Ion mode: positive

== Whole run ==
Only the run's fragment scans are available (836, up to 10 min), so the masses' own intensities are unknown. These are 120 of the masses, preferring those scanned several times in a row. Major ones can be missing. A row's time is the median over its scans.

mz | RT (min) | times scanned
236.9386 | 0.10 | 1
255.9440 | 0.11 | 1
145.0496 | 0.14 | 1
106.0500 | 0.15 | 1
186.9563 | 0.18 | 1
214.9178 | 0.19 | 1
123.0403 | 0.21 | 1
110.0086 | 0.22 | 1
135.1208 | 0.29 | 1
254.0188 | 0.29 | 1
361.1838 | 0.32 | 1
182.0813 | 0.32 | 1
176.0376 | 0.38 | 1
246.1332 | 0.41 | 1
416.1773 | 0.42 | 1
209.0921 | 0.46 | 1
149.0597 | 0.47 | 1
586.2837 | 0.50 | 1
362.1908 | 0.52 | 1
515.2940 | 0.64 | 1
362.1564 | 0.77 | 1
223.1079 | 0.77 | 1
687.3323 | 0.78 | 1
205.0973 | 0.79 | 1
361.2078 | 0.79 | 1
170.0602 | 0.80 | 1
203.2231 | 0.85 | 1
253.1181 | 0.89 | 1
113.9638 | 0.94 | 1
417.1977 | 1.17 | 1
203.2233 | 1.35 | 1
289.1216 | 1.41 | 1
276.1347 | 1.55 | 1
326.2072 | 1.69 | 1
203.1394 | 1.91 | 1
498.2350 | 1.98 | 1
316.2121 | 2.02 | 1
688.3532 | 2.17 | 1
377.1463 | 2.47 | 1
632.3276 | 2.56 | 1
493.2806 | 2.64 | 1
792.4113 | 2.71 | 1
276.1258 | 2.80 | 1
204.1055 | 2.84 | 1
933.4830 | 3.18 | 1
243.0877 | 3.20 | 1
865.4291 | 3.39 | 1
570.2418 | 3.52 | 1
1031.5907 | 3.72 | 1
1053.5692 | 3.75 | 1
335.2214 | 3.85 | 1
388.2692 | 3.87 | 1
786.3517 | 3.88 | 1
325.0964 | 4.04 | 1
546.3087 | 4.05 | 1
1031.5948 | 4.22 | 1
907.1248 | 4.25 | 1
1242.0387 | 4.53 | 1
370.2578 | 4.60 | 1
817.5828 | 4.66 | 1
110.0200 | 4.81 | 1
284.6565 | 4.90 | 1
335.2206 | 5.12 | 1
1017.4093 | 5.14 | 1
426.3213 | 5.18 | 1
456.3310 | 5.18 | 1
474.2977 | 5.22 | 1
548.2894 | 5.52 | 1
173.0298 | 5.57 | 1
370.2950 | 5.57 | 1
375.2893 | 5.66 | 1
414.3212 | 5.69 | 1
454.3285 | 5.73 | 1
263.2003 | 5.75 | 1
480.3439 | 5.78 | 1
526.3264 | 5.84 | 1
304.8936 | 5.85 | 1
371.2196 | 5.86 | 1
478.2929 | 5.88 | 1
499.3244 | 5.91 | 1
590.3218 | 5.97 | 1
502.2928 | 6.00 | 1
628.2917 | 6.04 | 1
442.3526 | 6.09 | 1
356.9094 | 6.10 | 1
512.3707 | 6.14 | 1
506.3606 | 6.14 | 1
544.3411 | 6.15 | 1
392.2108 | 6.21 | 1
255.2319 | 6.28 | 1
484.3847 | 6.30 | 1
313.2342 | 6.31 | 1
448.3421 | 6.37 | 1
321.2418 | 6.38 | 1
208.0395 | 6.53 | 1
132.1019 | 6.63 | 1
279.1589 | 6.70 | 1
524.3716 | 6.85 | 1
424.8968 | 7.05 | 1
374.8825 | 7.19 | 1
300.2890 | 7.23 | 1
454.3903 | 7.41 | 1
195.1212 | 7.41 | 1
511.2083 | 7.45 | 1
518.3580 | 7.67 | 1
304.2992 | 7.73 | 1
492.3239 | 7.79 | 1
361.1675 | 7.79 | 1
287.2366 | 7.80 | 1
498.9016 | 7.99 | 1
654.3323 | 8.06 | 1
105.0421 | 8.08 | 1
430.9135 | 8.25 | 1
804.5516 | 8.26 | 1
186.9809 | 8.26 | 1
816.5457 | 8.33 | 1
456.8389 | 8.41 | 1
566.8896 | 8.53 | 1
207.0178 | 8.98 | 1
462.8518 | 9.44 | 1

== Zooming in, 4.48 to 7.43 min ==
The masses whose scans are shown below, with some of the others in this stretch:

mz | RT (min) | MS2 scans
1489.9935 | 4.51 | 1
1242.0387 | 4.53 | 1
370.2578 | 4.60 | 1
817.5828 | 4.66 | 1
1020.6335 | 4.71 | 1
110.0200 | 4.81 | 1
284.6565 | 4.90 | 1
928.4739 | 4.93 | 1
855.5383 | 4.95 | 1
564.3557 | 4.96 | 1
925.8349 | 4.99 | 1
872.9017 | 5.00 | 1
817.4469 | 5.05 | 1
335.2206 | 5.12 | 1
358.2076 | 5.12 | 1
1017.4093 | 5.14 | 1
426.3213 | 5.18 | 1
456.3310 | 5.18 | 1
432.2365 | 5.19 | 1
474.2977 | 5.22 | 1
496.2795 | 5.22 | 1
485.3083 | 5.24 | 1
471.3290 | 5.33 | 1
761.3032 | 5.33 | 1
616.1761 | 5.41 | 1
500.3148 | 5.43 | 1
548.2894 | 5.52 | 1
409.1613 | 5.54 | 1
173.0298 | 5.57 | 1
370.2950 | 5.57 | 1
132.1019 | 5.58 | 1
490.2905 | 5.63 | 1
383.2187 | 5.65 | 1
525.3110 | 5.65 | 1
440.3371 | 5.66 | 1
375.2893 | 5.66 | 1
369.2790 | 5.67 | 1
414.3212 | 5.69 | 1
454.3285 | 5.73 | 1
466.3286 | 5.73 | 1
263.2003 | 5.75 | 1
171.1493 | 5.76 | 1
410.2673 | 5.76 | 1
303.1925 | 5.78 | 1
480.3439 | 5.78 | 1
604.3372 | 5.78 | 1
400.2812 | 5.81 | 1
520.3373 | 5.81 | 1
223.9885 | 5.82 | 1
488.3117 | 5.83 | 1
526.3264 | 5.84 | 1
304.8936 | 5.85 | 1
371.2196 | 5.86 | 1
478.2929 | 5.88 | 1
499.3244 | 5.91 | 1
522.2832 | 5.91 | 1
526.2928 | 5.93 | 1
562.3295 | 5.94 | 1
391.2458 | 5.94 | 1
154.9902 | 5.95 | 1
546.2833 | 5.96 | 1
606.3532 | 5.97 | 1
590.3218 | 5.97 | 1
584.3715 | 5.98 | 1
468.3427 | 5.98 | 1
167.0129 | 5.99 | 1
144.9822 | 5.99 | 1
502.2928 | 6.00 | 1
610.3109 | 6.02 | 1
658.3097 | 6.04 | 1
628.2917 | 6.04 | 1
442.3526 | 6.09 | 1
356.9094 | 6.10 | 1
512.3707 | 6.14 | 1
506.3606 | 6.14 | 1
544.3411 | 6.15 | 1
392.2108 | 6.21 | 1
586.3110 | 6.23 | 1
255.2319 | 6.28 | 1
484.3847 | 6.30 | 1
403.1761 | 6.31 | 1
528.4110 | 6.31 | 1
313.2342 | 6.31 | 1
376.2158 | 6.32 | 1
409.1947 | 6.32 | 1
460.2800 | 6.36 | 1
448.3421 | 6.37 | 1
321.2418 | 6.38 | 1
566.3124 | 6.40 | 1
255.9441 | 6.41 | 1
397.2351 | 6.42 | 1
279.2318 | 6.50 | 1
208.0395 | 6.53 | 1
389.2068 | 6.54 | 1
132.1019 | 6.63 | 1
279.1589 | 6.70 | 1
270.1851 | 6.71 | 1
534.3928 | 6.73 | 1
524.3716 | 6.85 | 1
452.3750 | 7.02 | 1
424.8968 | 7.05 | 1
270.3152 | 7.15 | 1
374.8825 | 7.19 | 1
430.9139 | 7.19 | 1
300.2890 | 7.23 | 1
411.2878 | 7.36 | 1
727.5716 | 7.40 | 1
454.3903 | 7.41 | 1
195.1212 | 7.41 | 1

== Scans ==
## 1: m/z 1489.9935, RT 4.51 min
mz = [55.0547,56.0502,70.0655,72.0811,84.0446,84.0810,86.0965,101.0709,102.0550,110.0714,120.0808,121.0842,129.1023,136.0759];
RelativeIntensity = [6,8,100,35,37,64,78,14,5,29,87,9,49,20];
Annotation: Small ions: 136.0759 C8H10NO+, 129.1023 C6H13N2O+, 120.0808 C8H10N+, 110.0714 C5H8N3+, 102.0550 C4H8NO2+, 101.0709 C4H9N2O+, 86.0965 C5H12N+, 84.0810 C5H10N+, 84.0446 C4H6NO+, 72.0811 C4H10N+, 70.0655 C4H8N+, 56.0502 C3H6N+, 55.0547 C4H7+. Often a marker: 136.0759 (tyrosine immonium), 120.0808 (phenylalanine immonium), 110.0714 (histidine immonium); isomers are possible.

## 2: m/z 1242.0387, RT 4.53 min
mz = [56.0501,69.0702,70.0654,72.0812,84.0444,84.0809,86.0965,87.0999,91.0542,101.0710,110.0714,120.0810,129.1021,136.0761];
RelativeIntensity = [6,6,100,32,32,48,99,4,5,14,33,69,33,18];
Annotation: Small ions: 136.0761 C8H10NO+, 120.0810 C8H10N+, 110.0714 C5H8N3+, 101.0710 C4H9N2O+, 86.0965 C5H12N+, 84.0809 C5H10N+, 84.0444 C4H6NO+, 72.0812 C4H10N+, 70.0654 C4H8N+, 69.0702 C5H9+, 56.0501 C3H6N+. Often a marker: 136.0761 (tyrosine immonium), 120.0810 (phenylalanine immonium), 110.0714 (histidine immonium); isomers are possible.

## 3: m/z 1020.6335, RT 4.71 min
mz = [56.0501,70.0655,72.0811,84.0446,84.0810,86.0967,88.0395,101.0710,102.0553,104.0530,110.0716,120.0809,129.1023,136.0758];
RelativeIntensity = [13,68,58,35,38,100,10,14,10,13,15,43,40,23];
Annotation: Small ions: 136.0758 C8H10NO+, 129.1023 C6H13N2O+, 120.0809 C8H10N+, 102.0553 C4H8NO2+, 101.0710 C4H9N2O+, 88.0395 C3H6NO2+, 86.0967 C5H12N+, 84.0810 C5H10N+, 84.0446 C4H6NO+, 72.0811 C4H10N+, 70.0655 C4H8N+, 56.0501 C3H6N+. Often a marker: 136.0758 (tyrosine immonium), 120.0809 (phenylalanine immonium), 86.0967 (leucine or isoleucine immonium); isomers are possible.

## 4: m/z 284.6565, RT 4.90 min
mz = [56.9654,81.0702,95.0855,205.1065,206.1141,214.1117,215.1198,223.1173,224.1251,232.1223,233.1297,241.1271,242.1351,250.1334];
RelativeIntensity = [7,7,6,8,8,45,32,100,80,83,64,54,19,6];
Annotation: Small ions: 81.0702 C6H9+.

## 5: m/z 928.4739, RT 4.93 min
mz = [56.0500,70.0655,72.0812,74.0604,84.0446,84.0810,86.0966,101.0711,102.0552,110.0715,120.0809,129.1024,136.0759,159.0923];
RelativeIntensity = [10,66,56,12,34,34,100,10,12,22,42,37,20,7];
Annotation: Small ions: 159.0923 C10H11N2+, 136.0759 C8H10NO+, 129.1024 C6H13N2O+, 120.0809 C8H10N+, 102.0552 C4H8NO2+, 101.0711 C4H9N2O+, 86.0966 C5H12N+, 84.0810 C5H10N+, 84.0446 C4H6NO+, 74.0604 C3H8NO+, 72.0812 C4H10N+, 70.0655 C4H8N+, 56.0500 C3H6N+. Often a marker: 136.0759 (tyrosine immonium), 120.0809 (phenylalanine immonium), 86.0966 (leucine or isoleucine immonium); isomers are possible.

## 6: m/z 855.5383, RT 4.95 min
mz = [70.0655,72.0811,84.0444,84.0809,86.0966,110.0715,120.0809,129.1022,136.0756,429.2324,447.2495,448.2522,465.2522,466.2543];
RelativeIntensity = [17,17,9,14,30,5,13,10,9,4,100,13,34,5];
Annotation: Small ions: 120.0809 C8H10N+, 110.0715 C5H8N3+, 86.0966 C5H12N+, 84.0809 C5H10N+, 84.0444 C4H6NO+, 72.0811 C4H10N+, 70.0655 C4H8N+. Often a marker: 86.0966 (leucine or isoleucine immonium), 70.0655 (proline immonium); isomers are possible.

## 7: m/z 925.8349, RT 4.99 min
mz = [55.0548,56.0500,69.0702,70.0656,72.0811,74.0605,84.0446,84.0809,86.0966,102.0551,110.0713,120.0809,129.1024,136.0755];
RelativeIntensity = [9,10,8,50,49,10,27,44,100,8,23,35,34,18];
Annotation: Small ions: 129.1024 C6H13N2O+, 120.0809 C8H10N+, 110.0713 C5H8N3+, 102.0551 C4H8NO2+, 86.0966 C5H12N+, 84.0809 C5H10N+, 84.0446 C4H6NO+, 74.0605 C3H8NO+, 72.0811 C4H10N+, 70.0656 C4H8N+, 69.0702 C5H9+, 56.0500 C3H6N+, 55.0548 C4H7+. Often a marker: 120.0809 (phenylalanine immonium), 110.0713 (histidine immonium), 86.0966 (leucine or isoleucine immonium); isomers are possible.

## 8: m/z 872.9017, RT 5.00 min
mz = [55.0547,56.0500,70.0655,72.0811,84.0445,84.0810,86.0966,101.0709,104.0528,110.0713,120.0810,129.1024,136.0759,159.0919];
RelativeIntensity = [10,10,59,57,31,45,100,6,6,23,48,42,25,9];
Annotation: Small ions: 159.0919 C10H11N2+, 136.0759 C8H10NO+, 129.1024 C6H13N2O+, 120.0810 C8H10N+, 110.0713 C5H8N3+, 101.0709 C4H9N2O+, 86.0966 C5H12N+, 84.0810 C5H10N+, 84.0445 C4H6NO+, 72.0811 C4H10N+, 70.0655 C4H8N+, 56.0500 C3H6N+, 55.0547 C4H7+. Often a marker: 136.0759 (tyrosine immonium), 120.0810 (phenylalanine immonium), 110.0713 (histidine immonium); isomers are possible.

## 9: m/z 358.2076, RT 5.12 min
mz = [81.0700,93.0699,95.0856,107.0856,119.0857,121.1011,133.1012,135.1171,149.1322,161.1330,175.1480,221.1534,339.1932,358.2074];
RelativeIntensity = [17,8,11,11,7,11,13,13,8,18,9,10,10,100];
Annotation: Tentative composition C20H30NaO4+. The selected precursor is its M+1 isotope peak. (p = 0.51)

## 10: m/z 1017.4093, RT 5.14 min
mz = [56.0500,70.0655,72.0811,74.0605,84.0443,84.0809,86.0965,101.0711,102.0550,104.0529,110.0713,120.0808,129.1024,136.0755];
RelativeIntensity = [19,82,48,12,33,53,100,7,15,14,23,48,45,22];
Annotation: Small ions: 129.1024 C6H13N2O+, 120.0808 C8H10N+, 110.0713 C5H8N3+, 102.0550 C4H8NO2+, 101.0711 C4H9N2O+, 86.0965 C5H12N+, 84.0809 C5H10N+, 84.0443 C4H6NO+, 74.0605 C3H8NO+, 72.0811 C4H10N+, 70.0655 C4H8N+, 56.0500 C3H6N+. Often a marker: 120.0808 (phenylalanine immonium), 110.0713 (histidine immonium), 86.0965 (leucine or isoleucine immonium); isomers are possible.

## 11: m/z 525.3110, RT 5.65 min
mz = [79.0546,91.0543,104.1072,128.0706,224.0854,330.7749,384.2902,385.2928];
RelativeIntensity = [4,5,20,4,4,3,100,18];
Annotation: Small ions: 104.1072 C5H14NO+, 91.0543 C7H7+. Often a marker: 104.1072 (choline); isomers are possible. Tentative formulas, best first: C26H45N4O5S+ 0.11.

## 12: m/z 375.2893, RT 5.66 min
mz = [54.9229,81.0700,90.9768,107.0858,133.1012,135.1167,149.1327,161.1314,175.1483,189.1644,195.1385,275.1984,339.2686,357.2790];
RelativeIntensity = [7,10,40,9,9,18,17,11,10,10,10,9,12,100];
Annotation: Likely formula C24H38O3 ([M+H]+, ion C24H39O3+). (p = 0.75). Class: Steroids and steroid derivatives.
Peaks:
- 81.0700: C6H9+
- 107.0858: C8H11+
- 133.1012: C10H13+
- 135.1167: C10H15+
- 149.1327: C11H17+
- 175.1483: C13H19+
- 189.1644: C14H21+
- 195.1385: C12H19O2+
- 339.2686: C24H35O+ (loss of 2 H2O)
- 357.2790: C24H37O2+ (loss of H2O)

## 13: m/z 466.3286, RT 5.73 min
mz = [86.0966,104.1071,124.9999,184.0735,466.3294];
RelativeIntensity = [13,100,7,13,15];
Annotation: Tentatively the lipid LPC O-15:1 (C23H48NO6P, [M+H]+). (p = 0.67).
Peaks:
- 86.0966: C5H12N+
- 104.1071: C5H14NO+
- 124.9999: C2H6O4P+
- 184.0735: C5H15NO4P+
- 466.3294: C23H49NO6P+ (precursor)

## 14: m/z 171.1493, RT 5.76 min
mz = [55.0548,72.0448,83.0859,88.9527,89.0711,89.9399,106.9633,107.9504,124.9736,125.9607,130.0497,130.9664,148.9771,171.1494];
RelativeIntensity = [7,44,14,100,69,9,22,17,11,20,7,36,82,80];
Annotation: Likely formula C9H18N2O ([M+H]+, ion C9H19N2O+). Some main peaks are unassigned, so the spectrum may be mixed.

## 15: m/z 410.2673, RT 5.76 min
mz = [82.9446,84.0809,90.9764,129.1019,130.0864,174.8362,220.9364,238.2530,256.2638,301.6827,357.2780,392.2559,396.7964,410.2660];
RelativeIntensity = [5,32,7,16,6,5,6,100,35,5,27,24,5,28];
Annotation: Likely the lipid LPE O-14:1 (C19H40NO6P, [M+H]+). (p = 0.85).
Peaks:
- 84.0809: C5H10N+
- 130.0864: C6H12NO2+
- 238.2530: C16H32N+
- 256.2638: C16H34NO+
- 392.2559: C19H39NO5P+ (loss of H2O)
- 410.2660: C19H41NO6P+ (precursor)

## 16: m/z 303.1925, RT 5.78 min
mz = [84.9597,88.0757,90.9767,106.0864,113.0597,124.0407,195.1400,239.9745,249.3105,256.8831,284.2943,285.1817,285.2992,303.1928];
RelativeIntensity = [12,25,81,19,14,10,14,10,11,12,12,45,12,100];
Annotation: Tentative composition C17H28NaO3+. A better scan would help confirm this.

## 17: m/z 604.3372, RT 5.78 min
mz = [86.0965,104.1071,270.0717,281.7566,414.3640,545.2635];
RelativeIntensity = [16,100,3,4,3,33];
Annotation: Neutral losses: C3H9N to 545.2635. Small ions: 104.1071 C5H14NO+, 86.0965 C5H12N+. Often a marker: 104.1071 (choline), 86.0965 (leucine or isoleucine immonium); isomers are possible.

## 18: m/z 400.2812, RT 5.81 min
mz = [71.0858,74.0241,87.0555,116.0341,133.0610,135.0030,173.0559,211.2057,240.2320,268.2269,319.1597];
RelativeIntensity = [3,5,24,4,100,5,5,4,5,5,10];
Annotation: [M+H]+ of C20H37N3O5; a weak lead is CCCCCCCCCCCCCC(=O)NCC(=O)NC(CC(N)=O)C(=O)O or something close to it. (p = 0.67). Class: Carboxylic acids and derivatives.
Peaks:
- 74.0241: C2H4NO2+
- 87.0555: C3H7N2O+
- 116.0341: C4H6NO3+
- 133.0610: C4H9N2O3+
- 135.0030: C2H3N2O5+
- 173.0559: C6H9N2O4+
- 240.2320: C15H30NO+
- 268.2269: C16H30NO2+

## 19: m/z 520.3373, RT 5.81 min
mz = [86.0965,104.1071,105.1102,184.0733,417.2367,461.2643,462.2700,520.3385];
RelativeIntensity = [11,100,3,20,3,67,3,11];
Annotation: Likely formula C24H52NO7P ([M+Na]+, ion C24H52NNaO7P+). (p = 0.98). Class: Glycerophospholipids.
Peaks:
- 86.0965: C5H12N+
- 104.1071: C5H14NO+
- 461.2643: C21H43NaO7P+ (loss of C3H9N)
- 520.3385: C24H52NNaO7P+ (precursor)
Possible structures for C24H52NO7P [M+Na]+ (probability):
- 1-O-(1-hydroxyhexadecyl)-glycero-3-phosphocholine, CCCCCCCCCCCCCCCC(O)OCC(O)COP(=O)([O-])OCC[N+](C)(C)C 0.17
- CCCCCCCCCCCCCCCCOOCC(O)COP(=O)([O-])OCC[N+](C)(C)C 0.05
- not listed 0.78

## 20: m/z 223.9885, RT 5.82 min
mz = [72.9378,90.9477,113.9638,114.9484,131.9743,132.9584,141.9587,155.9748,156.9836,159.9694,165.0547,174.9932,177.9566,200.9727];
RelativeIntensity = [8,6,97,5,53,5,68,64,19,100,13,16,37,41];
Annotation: Reads as inorganic or metal-containing ion. (p = 0.80)

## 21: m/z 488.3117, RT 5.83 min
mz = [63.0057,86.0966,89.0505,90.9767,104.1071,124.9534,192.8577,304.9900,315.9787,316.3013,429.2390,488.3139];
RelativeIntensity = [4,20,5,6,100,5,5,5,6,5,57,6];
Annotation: Likely formula C23H48NO6P ([M+Na]+, ion C23H48NNaO6P+). (p = 0.95). Class: Glycerophospholipids.
Peaks:
- 86.0966: C5H12N+
- 104.1071: C5H14NO+
- 316.3013: C22H38N+
- 429.2390: C20H39NaO6P+ (loss of C3H9N)
- 488.3139: C23H48NNaO6P+ (precursor)

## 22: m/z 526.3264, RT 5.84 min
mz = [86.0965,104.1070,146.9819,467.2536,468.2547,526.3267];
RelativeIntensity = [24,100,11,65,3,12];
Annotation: Likely the lipid LPC O-18:3 (C26H50NO6P, [M+Na]+). This ion alone may not settle the call. (p = 0.87).
Peaks:
- 86.0965: C5H12N+
- 104.1070: C5H14NO+
- 146.9819: C2H5NaO4P+
- 467.2536: C23H41NaO6P+ (loss of C3H9N)
- 526.3267: C26H50NNaO6P+ (precursor)

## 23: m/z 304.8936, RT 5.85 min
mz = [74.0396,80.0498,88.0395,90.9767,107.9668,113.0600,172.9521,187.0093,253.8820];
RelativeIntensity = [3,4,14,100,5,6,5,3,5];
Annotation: Reads as inorganic or metal-containing ion. (p = 0.80)

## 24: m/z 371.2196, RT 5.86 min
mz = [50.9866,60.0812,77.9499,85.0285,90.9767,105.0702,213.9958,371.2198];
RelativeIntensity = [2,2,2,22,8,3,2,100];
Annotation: Tentative composition C21H32NaO4+. A better scan would help confirm this. (p = 0.84).
Peaks:
- 85.0285: C4H5O2+
- 105.0702: C8H9+
- 371.2198: C21H32NaO4+ (precursor)

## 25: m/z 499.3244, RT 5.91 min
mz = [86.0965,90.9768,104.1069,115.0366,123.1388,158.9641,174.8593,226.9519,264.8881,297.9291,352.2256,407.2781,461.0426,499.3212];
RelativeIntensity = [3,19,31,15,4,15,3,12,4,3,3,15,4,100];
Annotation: Small ions: 104.1069 C5H14NO+, 86.0965 C5H12N+. Often a marker: 104.1069 (choline); isomers are possible.

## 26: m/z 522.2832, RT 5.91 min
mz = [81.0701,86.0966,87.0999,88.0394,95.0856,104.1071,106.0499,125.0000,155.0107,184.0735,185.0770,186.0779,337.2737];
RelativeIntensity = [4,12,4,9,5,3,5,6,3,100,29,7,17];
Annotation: Likely the lipid LPS 18:2 (C24H44NO9P, [M+H]+). A better scan would help confirm this. (p = 0.81).
Peaks:
- 86.0966: C5H12N+
- 88.0394: C3H6NO2+
- 95.0856: C7H11+
- 106.0499: C3H8NO3+
- 125.0000: C2H6O4P+
- 184.0735: C5H15NO4P+
- 337.2737: C21H37O3+

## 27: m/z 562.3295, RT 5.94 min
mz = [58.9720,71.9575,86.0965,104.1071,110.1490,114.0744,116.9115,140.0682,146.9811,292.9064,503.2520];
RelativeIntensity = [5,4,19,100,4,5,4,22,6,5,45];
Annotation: Tentatively the lipid LPC 18:0 (C26H54NO7P, [M+K]+). (p = 0.55).
Peaks:
- 86.0965: C5H12N+
- 104.1071: C5H14NO+
- 503.2520: C23H45KO7P+ (loss of C3H9N)

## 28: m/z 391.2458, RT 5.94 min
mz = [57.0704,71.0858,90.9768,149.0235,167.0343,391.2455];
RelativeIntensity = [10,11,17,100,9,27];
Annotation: Tentative composition C21H36NaO5+. This ion alone may not settle the call. (p = 0.67).
Peaks:
- 57.0704: C4H9+
- 71.0858: C5H11+
- 149.0235: C8H5O3+
- 167.0343: C8H7O4+
- 391.2455: C21H36NaO5+ (precursor)

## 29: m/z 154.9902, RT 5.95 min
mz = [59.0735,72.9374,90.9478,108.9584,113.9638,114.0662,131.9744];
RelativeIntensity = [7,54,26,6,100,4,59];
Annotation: Reads as inorganic or metal-containing ion. (p = 0.80)

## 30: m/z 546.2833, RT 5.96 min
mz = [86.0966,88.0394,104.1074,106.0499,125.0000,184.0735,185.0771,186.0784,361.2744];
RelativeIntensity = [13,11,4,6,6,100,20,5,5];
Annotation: Tentatively the lipid LPS 20:4 (C26H44NO9P, [M+H]+). (p = 0.67).
Peaks:
- 86.0966: C5H12N+
- 88.0394: C3H6NO2+
- 104.1074: C5H14NO+
- 106.0499: C3H8NO3+
- 125.0000: C2H6O4P+
- 184.0735: C5H15NO4P+
- 361.2744: C23H37O3+

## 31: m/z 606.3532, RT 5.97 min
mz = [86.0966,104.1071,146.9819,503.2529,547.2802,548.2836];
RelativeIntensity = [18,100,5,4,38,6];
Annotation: Tentatively the lipid LPC 23:5 (C31H54NO7P, [M+Na]+). (p = 0.53).
Peaks:
- 86.0966: C5H12N+
- 104.1071: C5H14NO+
- 146.9819: C2H5NaO4P+
- 547.2802: C28H45NaO7P+ (loss of C3H9N)

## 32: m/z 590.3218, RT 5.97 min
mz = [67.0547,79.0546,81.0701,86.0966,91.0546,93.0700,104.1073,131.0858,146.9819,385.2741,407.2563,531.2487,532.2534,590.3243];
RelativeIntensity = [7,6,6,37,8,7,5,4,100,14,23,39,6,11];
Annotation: Tentatively the lipid LPC 22:6 (C30H50NO7P, [M+Na]+). (p = 0.60).
Peaks:
- 67.0547: C5H7+
- 79.0546: C6H7+
- 81.0701: C6H9+
- 86.0966: C5H12N+
- 91.0546: C7H7+
- 93.0700: C7H9+
- 104.1073: C5H14NO+
- 131.0858: C10H11+
- 146.9819: C2H5NaO4P+
- 385.2741: C25H37O3+
- 531.2487: C27H41NaO7P+ (loss of C3H9N)
- 590.3243: C30H50NNaO7P+ (precursor)

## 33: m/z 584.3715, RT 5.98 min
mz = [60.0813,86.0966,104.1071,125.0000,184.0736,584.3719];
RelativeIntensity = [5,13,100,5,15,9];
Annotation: Elutes with scan 31, and together they fit one molecule, C31H54NO7P, as [M+Na]+ there and [M+H]+ here. That would make the ion C31H55NO7P+.
Peaks:
- 60.0813: C3H10N+
- 86.0966: C5H12N+
- 104.1071: C5H14NO+
- 125.0000: C2H6O4P+
- 184.0736: C5H15NO4P+
- 584.3719: C31H55NO7P+ (precursor)

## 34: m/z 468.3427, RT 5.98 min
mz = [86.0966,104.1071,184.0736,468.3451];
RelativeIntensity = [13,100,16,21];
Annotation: Tentative composition C23H51NO6P+. A better scan would help confirm this. (p = 0.58).
Peaks:
- 86.0966: C5H12N+
- 104.1071: C5H14NO+
- 184.0736: C5H15NO4P+
- 468.3451: C23H51NO6P+ (precursor)

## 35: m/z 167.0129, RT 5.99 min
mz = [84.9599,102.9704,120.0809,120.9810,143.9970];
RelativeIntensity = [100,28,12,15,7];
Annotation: Reads as calcium adduct ion (CaC5H7N2O2+). (p = 0.86)

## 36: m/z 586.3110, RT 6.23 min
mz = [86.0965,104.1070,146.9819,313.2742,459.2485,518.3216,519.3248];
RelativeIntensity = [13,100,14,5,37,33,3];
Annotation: Small ions: 104.1070 C5H14NO+, 86.0965 C5H12N+. Often a marker: 104.1070 (choline); isomers are possible. Tentative formulas, best first: C27H50NNaO9P+ 0.18.

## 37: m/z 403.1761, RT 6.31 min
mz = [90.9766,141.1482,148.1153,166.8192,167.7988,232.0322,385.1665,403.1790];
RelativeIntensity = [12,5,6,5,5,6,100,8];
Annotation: Neutral losses: H2O to 385.1665. Tentative formulas, best first: C22H27O7+ 0.85. Top candidate: [M+H]+ of C22H26O7.

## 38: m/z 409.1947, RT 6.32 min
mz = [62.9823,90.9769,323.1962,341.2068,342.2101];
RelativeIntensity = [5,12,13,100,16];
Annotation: Tentative composition C18H30N2NaO7+. This ion alone may not settle the call. (p = 0.51).
Peaks:
- 323.1962: C17H27N2O4+ (loss of CH3NaO3)
- 341.2068: C17H29N2O5+ (loss of CHNaO2)

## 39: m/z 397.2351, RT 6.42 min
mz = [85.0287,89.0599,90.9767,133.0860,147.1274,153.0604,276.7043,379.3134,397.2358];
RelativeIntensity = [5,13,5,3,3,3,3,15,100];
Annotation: Ion formula C23H34NaO4+; adduct and structure open. This ion alone may not settle the call.

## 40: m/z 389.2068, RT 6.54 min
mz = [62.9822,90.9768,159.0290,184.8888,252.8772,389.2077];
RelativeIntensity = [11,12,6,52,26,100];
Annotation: Tentative composition C21H29N2O5+. This ion alone may not settle the call. Some main peaks are unassigned, so the spectrum may be mixed.

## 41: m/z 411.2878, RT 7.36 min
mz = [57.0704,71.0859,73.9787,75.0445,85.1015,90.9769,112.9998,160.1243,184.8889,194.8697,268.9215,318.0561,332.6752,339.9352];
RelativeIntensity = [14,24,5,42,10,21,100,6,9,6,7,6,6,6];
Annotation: [M+H]+ of C20H43O6P; a weak lead is mlpa(O-16:0), CCCCCCCCCCCCCCCCOCC(O)COP(=O)(O)OC or something close to it. (p = 0.61).
Peaks:
- 57.0704: C4H9+
- 71.0859: C5H11+
- 75.0445: C3H7O2+
- 85.1015: C6H13+
- 112.9998: CH6O4P+

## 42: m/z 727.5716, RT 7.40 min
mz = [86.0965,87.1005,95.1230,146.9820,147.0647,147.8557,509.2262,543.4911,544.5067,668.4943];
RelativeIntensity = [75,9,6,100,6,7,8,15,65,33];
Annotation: Likely formula C39H81N2O6P ([M+Na]+, ion C39H81N2NaO6P+). (p = 0.89).
Peaks:
- 86.0965: C5H12N+
- 146.9820: C2H5NaO4P+

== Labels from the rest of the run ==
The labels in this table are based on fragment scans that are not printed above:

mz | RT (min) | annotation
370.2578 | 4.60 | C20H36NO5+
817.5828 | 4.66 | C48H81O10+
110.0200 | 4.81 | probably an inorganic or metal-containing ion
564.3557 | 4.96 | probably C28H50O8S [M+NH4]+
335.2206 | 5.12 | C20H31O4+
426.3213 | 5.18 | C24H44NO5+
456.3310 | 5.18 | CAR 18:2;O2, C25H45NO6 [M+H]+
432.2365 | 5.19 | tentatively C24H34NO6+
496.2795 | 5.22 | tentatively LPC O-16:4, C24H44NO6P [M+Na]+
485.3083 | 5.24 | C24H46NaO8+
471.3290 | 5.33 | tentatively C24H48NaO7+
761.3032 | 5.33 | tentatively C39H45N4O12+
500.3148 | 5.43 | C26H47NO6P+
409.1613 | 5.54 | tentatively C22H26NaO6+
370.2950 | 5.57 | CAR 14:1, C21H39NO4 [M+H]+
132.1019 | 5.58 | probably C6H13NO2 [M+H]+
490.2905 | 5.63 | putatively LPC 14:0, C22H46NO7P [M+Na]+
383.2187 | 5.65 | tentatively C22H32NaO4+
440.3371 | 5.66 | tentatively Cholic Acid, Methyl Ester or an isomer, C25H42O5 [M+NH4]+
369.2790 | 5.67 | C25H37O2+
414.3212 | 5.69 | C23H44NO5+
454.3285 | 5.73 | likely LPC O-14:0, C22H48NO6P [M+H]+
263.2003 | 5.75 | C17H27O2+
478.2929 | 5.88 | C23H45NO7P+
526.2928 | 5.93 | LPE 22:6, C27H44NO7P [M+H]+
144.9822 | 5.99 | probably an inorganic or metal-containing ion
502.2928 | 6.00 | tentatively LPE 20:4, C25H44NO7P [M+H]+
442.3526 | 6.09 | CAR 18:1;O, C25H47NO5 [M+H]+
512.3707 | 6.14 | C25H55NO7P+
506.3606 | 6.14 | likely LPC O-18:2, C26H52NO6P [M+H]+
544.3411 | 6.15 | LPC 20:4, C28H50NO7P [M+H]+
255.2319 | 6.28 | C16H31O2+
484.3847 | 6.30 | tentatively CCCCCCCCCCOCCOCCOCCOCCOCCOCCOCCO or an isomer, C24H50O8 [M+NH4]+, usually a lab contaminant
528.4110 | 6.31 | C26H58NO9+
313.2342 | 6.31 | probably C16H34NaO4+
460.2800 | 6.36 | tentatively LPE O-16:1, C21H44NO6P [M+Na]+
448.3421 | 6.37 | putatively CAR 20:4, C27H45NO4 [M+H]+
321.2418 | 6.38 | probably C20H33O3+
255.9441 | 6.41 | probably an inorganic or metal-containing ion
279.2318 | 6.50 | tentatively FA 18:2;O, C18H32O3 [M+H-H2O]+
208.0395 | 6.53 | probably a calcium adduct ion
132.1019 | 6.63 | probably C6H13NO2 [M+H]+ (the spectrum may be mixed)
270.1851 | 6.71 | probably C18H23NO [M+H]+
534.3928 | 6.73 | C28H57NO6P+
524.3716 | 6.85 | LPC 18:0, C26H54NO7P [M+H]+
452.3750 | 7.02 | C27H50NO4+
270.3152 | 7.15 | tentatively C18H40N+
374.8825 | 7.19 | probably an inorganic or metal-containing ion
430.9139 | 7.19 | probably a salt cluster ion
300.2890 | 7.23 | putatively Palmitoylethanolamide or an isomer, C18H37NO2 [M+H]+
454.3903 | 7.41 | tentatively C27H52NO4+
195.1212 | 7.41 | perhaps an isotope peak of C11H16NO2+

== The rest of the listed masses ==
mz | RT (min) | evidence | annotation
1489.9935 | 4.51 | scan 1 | unassigned
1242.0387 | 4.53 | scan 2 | unassigned
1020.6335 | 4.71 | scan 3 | unassigned
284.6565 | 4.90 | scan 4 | unassigned
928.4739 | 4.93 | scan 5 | unassigned
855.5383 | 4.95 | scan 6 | unassigned
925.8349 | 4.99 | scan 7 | unassigned
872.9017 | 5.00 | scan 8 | unassigned
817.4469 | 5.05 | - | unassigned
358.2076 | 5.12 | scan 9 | perhaps an isotope peak of C20H30NaO4+
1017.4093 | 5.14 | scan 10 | unassigned
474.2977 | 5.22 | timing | probably [M+H]+ of the molecule that gives 496.2795 (tentatively LPC O-16:4)
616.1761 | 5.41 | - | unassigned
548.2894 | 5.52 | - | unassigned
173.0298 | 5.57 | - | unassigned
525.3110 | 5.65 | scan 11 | unassigned
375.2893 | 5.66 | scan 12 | probably C24H38O3 [M+H]+
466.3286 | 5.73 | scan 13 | tentatively LPC O-15:1, C23H48NO6P [M+H]+
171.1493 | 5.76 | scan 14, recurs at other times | probably C9H18N2O [M+H]+ (the spectrum may be mixed) (perhaps background, or a peak's tail)
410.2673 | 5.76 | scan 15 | likely LPE O-14:1, C19H40NO6P [M+H]+
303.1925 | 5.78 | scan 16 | tentatively C17H28NaO3+
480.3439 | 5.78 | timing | probably [M+H-H2O]+ of the molecule that gives 520.3373 (C24H52NO7P)
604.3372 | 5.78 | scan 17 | unassigned
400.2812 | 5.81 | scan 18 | tentatively CCCCCCCCCCCCCC(=O)NCC(=O)NC(CC(N)=O)C(=O)O or an isomer, C20H37N3O5 [M+H]+
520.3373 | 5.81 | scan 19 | probably C24H52NO7P [M+Na]+
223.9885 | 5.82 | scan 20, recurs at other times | probably an inorganic or metal-containing ion (perhaps background, or a peak's tail)
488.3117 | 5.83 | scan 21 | probably C23H48NO6P [M+Na]+
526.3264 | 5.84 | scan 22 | likely LPC O-18:3, C26H50NO6P [M+Na]+
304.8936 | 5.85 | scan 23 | probably an inorganic or metal-containing ion
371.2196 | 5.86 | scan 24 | tentatively C21H32NaO4+
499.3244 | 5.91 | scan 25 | unassigned
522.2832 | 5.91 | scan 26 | likely LPS 18:2, C24H44NO9P [M+H]+
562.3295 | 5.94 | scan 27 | tentatively LPC 18:0, C26H54NO7P [M+K]+
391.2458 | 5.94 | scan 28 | tentatively C21H36NaO5+
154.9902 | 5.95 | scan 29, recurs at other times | probably an inorganic or metal-containing ion (perhaps background, or a peak's tail)
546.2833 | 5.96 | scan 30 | tentatively LPS 20:4, C26H44NO9P [M+H]+
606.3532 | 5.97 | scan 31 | tentatively LPC 23:5, C31H54NO7P [M+Na]+
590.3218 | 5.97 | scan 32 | tentatively LPC 22:6, C30H50NO7P [M+Na]+
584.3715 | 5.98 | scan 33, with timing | probably [M+H]+ of the molecule that gives 606.3532 (tentatively LPC 23:5)
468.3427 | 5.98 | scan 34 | tentatively C23H51NO6P+
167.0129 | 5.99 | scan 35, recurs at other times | probably a calcium adduct ion (perhaps background, or a peak's tail)
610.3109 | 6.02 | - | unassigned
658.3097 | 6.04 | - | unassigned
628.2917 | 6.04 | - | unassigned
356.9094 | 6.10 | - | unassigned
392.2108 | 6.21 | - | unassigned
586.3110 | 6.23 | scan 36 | unassigned
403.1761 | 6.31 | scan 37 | unassigned
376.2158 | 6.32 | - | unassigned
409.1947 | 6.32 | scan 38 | tentatively C18H30N2NaO7+
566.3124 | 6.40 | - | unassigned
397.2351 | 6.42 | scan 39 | probably C23H34NaO4+
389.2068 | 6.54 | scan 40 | tentatively C21H29N2O5+ (the spectrum may be mixed)
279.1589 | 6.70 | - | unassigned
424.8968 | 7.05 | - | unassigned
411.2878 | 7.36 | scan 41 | tentatively mlpa(O-16:0) or an isomer, C20H43O6P [M+H]+
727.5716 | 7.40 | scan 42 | probably C39H81N2O6P [M+Na]+

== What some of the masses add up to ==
- At 5.22 min, 2 masses probably come from one molecule, tentatively LPC O-16:4 (C24H44NO6P): 496.2795 [M+Na]+ and 474.2977 [M+H]+.
- At 5.81 min, 2 masses probably come from one molecule, C24H52NO7P: 520.3373 [M+Na]+ and 480.3439 [M+H-H2O]+.
- At 5.97 min, 2 masses probably come from one molecule, tentatively LPC 23:5 (C31H54NO7P): 606.3532 [M+Na]+ and 584.3715 [M+H]+.